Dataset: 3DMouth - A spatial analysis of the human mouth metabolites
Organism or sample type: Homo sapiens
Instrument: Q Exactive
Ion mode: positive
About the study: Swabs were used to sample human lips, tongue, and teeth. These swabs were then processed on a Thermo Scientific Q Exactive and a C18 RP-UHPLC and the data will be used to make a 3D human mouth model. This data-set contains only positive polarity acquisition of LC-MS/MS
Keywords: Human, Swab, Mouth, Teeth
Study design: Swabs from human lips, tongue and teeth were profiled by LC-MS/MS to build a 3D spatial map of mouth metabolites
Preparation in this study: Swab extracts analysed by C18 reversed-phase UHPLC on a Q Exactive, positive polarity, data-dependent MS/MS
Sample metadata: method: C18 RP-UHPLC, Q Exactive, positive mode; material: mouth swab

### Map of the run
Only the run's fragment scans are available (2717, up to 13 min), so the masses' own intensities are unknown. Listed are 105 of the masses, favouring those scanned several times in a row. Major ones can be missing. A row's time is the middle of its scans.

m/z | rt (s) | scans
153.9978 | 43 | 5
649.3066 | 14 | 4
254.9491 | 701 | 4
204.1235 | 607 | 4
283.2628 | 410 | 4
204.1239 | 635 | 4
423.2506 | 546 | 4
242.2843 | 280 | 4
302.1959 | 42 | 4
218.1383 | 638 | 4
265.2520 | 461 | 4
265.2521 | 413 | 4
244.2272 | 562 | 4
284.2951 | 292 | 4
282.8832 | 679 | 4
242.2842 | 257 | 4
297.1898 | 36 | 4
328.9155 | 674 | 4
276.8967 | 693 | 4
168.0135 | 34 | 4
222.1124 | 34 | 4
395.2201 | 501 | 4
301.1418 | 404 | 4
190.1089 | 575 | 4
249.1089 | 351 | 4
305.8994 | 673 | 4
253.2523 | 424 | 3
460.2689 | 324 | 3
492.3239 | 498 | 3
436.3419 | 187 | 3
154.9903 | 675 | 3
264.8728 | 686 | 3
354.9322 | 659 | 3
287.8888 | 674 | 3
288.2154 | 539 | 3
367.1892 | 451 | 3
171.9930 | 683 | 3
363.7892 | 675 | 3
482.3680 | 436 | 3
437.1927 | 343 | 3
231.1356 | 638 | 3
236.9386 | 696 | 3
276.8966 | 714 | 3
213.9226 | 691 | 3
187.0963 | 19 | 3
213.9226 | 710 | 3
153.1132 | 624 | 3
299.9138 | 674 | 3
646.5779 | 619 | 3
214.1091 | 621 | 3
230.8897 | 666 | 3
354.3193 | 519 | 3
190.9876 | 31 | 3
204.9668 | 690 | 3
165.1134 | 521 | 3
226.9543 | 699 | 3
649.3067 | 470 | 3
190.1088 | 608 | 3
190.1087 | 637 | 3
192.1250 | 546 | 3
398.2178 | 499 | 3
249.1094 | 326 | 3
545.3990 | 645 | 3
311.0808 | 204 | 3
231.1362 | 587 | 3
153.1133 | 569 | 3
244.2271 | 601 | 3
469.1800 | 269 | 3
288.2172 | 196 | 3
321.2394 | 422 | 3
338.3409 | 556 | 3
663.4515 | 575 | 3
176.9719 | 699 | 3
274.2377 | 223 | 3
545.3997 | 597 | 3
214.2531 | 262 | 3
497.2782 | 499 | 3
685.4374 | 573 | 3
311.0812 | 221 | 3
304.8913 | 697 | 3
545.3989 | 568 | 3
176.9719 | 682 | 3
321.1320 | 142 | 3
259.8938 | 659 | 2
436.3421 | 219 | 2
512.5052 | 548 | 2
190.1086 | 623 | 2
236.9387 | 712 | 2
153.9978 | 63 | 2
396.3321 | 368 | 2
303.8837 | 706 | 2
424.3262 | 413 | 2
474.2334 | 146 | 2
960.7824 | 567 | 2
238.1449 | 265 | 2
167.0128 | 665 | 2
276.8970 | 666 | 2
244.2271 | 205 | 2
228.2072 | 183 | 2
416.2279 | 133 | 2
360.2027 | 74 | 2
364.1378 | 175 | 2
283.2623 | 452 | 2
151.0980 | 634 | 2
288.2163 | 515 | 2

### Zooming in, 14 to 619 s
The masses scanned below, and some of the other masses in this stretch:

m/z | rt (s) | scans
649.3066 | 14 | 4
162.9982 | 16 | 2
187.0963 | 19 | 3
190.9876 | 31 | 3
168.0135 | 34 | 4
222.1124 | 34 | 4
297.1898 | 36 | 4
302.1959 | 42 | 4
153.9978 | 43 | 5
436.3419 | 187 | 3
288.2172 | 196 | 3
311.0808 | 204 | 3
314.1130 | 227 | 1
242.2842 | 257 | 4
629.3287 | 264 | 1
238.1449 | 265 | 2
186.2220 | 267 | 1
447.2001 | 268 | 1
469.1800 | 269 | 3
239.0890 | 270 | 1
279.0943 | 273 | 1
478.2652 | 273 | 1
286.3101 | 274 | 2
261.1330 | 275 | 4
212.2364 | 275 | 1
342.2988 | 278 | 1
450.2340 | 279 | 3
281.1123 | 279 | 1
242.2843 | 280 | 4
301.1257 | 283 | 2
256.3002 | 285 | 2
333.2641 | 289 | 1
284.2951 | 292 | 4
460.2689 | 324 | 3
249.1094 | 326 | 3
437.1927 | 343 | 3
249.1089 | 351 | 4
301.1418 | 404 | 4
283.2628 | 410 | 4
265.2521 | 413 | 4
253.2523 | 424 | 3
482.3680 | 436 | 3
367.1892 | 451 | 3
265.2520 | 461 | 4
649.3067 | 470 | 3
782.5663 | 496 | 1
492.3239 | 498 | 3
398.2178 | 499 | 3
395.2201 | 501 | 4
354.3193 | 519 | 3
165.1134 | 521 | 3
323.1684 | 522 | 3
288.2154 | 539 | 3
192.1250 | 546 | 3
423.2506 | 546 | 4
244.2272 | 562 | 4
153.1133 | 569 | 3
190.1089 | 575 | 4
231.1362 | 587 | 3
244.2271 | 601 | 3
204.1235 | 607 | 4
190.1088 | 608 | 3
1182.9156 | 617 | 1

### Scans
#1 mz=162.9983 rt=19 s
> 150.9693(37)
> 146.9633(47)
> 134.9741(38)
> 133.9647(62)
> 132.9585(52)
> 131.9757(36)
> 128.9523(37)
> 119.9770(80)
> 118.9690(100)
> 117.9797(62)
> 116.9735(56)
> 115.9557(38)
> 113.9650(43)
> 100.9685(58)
Reads as inorganic or metal-containing ion. Estimated probability 0.80.

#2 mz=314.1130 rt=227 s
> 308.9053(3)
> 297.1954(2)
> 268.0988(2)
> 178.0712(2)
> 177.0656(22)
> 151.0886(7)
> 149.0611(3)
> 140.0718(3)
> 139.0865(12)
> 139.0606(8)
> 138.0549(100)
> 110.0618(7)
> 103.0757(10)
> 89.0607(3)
Ion formula probably C16H16N3O4+. This ion alone may not settle the call. Estimated probability 0.63.

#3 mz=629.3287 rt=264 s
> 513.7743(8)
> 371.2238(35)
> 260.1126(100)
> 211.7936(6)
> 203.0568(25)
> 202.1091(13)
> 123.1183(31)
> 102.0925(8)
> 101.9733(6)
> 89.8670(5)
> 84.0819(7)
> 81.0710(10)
Assigned product ions: 371.2238 C23H31O4+, 260.1126 C11H18NO6+, 203.0568 C8H11O6+, 202.1091 C9H16NO4+, 123.1183 C9H15+, 81.0710 C6H9+. Ion formula probably C30H49N2O12+. Estimated probability 0.70.

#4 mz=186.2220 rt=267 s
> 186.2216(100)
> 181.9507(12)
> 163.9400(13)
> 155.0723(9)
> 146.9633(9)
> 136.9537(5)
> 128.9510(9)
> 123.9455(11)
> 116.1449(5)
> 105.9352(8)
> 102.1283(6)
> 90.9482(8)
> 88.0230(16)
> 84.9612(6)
Composition C12H28N+; not identified further. Possibly formed in the source.

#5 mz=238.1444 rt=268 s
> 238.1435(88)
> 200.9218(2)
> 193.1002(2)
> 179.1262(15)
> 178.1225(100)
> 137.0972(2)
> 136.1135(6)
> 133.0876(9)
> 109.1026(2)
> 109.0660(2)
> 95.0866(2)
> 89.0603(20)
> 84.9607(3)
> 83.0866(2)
Neutral losses: C2H4O2 to 178.1225. Fragments: 178.1225 C11H16NO+, 136.1135 C9H14N+. C13H20NO3+; most likely C13H19NO3 as [M+H]+. No structure assigned. Estimated probability 0.75.

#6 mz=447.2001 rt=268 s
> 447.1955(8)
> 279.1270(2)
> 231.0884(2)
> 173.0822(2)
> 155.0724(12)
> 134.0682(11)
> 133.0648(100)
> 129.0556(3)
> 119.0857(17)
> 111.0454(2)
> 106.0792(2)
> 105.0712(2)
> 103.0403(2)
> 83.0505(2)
Ion formula probably C24H31O8+. A better scan would help confirm this. Estimated probability 0.82.
Chance of each structure for C24H30O8 [M+H]+: COc1ccc(C2OC3COC(c4ccc(C)c(C)c4)OC3C(C(O)CO)O2)cc1OC: 0.09 | COc1ccc(C2OCC3OC(c4ccc(C)c(C)c4)OC(C(O)CO)C3O2)cc1OC: 0.07 | other: 0.84

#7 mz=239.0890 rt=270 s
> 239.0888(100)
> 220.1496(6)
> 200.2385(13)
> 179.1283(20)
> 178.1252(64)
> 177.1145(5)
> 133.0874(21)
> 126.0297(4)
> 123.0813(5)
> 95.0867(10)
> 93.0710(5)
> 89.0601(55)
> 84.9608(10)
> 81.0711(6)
Ion formula probably C10H16NaO5+. A better scan would help confirm this.

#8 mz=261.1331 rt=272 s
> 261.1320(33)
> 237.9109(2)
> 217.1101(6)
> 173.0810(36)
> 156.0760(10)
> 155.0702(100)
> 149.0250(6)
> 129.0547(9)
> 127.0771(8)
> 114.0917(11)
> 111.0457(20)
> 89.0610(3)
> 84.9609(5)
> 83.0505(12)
Likely magnesium adduct ion: MgC12H19N3O2+. Estimated probability 0.65.

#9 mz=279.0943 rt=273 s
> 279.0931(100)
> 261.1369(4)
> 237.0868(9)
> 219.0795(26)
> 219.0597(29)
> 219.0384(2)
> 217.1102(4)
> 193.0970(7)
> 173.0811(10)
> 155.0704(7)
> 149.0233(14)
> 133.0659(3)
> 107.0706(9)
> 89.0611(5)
Ion formula probably C18H16OP+.

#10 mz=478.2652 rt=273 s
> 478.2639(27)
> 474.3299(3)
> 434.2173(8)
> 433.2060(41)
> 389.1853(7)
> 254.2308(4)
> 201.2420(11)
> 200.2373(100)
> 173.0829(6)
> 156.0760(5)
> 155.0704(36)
Neutral losses: C2H7N to 433.2060. Composition C22H40NO10+; not identified further. A better scan would help confirm this. Estimated probability 0.94.

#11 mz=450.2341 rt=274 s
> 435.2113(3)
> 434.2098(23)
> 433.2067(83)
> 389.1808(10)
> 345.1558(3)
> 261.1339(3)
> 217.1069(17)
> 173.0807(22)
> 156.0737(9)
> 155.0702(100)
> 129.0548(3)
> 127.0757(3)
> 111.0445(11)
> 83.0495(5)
Neutral losses: NH3 to 433.2067. [M+NH4]+ of C20H32O10, probably 1,4,7,14,17,20-hexaoxacyclohexacosane-8,13,21,26-tetrone, O=C1CCCCC(=O)OCCOCCOC(=O)CCCCC(=O)OCCOCCO1. Estimated probability 0.74. Class: Carboxylic acids and derivatives.
Chance of each structure for C20H32O10 [M+NH4]+: 1,4,7,14,17,20-hexaoxacyclohexacosane-8,13,21,26-tetrone, O=C1CCCCC(=O)OCCOCCOC(=O)CCCCC(=O)OCCOCCO1: 0.74 | other: 0.26

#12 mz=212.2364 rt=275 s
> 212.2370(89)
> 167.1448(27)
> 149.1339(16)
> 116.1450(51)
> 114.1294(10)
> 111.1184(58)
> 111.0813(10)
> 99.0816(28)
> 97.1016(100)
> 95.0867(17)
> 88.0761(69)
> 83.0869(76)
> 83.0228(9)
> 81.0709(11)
Low-mass fragments fit 97.1016 C7H13+.

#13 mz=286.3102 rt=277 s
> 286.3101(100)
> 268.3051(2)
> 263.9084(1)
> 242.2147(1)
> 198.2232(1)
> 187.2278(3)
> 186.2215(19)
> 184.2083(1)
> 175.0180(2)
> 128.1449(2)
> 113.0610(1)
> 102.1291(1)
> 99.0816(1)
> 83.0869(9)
Ion formula probably C18H40NO+. A better scan would help confirm this. Estimated probability 0.64.

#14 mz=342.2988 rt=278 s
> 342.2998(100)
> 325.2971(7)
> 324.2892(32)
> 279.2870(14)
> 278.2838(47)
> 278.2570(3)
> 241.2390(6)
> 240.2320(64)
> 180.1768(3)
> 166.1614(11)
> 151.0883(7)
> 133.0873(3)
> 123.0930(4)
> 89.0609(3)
Neutral losses: H2O to 324.2892, CH2O2 + H2O to 278.2838. Tentative formulas, best first: C20H40NO3+ 0.85. The first would be C20H39NO3 as [M+H]+. Assuming C20H40NO3+: peaks explained: 324.2892 C20H38NO2+, 278.2838 C19H36N+, 240.2320 C15H30NO+, 180.1768 C12H22N+.

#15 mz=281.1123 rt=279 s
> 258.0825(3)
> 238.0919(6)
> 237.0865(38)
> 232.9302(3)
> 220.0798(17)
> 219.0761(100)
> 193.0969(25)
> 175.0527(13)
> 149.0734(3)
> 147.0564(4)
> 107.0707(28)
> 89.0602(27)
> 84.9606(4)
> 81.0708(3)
Low-mass fragments fit 107.0707 C4H11O3+, 89.0602 C4H9O2+.

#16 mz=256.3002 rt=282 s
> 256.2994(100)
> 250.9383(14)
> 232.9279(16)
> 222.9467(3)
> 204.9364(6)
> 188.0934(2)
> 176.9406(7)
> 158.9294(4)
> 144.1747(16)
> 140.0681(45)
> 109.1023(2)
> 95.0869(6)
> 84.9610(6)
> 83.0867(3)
Low-mass fragments fit 144.1747 C9H22N+.

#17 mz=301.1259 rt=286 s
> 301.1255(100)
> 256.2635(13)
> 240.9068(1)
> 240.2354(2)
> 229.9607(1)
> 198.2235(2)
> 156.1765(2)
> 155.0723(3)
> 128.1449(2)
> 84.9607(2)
Low-mass fragments fit 128.1449 C8H18N+.

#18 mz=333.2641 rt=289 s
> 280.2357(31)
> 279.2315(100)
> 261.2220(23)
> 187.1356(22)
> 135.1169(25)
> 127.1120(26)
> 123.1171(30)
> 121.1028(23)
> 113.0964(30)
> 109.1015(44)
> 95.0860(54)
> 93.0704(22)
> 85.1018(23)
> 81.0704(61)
Neutral losses: 3 H2O to 279.2315. Assigned product ions: 279.2315 C18H31O2+, 81.0704 C6H9+. C18H37O5+; most likely C18H36O5 as [M+H]+. No structure assigned. Estimated probability 0.99.
Chance of each structure for C18H36O5 [M+H]+: 9,11,12-trihydroxyoctadecanoic acid, CCCCCCC(O)C(O)CC(O)CCCCCCCC(=O)O: 0.09 | 10,11,12-trihydroxyoctadecanoic acid, CCCCCCC(O)C(O)C(O)CCCCCCCCC(=O)O: 0.06 | 9,10,12-trihydroxyoctadecanoic acid, CCCCCCC(O)CC(O)C(O)CCCCCCCC(=O)O: 0.05 | other: 0.80

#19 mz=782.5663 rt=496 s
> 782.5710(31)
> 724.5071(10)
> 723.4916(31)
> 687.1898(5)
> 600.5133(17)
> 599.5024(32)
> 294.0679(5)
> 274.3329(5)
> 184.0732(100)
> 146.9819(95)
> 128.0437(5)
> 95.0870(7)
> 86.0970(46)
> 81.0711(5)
Neutral losses: C3H9N to 723.4916. Ion formula probably C42H82NNaO8P+. Estimated probability 0.77. Class: Glycerophospholipids. A better scan would help confirm this.

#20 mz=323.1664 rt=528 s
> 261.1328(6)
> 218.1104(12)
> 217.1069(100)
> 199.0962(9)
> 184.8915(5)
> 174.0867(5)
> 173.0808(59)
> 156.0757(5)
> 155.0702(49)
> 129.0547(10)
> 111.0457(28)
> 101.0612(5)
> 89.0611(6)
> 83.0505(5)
Low-mass fragments fit 111.0457 C6H7O2+, 89.0611 C4H9O2+.

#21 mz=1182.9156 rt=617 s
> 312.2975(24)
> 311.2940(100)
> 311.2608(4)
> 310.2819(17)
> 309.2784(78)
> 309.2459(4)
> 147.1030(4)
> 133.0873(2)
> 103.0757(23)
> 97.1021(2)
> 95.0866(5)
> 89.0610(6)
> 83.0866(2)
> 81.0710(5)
Low-mass fragments fit 89.0610 C4H9O2+, 81.0710 C6H9+.

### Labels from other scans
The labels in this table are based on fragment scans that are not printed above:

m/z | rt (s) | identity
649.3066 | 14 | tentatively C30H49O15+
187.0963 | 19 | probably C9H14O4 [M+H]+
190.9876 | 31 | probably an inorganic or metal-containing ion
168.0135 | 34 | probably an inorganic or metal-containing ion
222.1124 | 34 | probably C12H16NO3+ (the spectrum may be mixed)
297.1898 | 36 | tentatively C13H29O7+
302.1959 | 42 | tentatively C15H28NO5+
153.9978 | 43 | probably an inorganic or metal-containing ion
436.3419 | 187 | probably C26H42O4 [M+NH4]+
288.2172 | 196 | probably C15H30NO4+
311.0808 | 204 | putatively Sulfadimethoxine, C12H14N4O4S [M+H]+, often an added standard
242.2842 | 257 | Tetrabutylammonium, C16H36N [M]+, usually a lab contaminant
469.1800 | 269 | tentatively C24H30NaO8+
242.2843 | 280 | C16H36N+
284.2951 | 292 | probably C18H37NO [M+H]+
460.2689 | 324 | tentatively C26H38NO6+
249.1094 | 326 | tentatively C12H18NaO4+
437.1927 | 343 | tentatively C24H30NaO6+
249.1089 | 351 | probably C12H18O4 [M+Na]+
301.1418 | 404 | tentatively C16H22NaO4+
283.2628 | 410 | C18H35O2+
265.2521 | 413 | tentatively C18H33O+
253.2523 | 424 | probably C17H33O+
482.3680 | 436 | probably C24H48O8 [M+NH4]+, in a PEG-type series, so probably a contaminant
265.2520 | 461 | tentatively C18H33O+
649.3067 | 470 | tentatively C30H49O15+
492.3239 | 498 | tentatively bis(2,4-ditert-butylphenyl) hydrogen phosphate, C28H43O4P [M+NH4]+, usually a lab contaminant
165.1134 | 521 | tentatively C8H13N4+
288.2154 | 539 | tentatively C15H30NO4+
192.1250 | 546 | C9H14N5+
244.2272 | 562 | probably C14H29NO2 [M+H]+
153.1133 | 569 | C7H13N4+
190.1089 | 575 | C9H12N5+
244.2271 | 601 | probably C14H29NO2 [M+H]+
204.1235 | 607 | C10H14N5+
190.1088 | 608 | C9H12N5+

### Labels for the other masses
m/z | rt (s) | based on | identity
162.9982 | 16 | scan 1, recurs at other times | probably an inorganic or metal-containing ion (perhaps background, or a peak's tail)
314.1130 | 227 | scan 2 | tentatively C16H16N3O4+
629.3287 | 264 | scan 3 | tentatively C30H49N2O12+
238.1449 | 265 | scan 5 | probably C13H19NO3 [M+H]+
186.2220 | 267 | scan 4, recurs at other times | probably C12H28N+ (perhaps background, or a peak's tail)
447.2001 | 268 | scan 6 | tentatively C24H31O8+
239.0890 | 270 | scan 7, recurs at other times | tentatively C10H16NaO5+ (perhaps background, or a peak's tail)
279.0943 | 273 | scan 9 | tentatively C18H16OP+
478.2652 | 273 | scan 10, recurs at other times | probably C22H40NO10+ (perhaps background, or a peak's tail)
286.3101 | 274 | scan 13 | tentatively C18H40NO+
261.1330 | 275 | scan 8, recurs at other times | probably a magnesium adduct ion (perhaps background, or a peak's tail)
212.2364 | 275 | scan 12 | unknown
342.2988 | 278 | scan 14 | unknown
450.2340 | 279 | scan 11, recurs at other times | likely 1,4,7,14,17,20-hexaoxacyclohexacosane-8,13,21,26-tetrone, C20H32O10 [M+NH4]+, usually a lab contaminant (perhaps background, or a peak's tail)
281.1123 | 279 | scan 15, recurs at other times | unknown (perhaps background, or a peak's tail)
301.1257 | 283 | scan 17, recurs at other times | unknown (perhaps background, or a peak's tail)
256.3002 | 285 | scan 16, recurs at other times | unknown (perhaps background, or a peak's tail)
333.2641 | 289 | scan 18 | probably C18H36O5 [M+H]+
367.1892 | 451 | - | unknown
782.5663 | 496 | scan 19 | tentatively C42H82NNaO8P+
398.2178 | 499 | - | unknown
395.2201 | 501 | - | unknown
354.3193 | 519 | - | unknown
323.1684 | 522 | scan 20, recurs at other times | unknown (perhaps background, or a peak's tail)
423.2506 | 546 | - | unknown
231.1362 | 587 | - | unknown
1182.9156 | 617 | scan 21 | unknown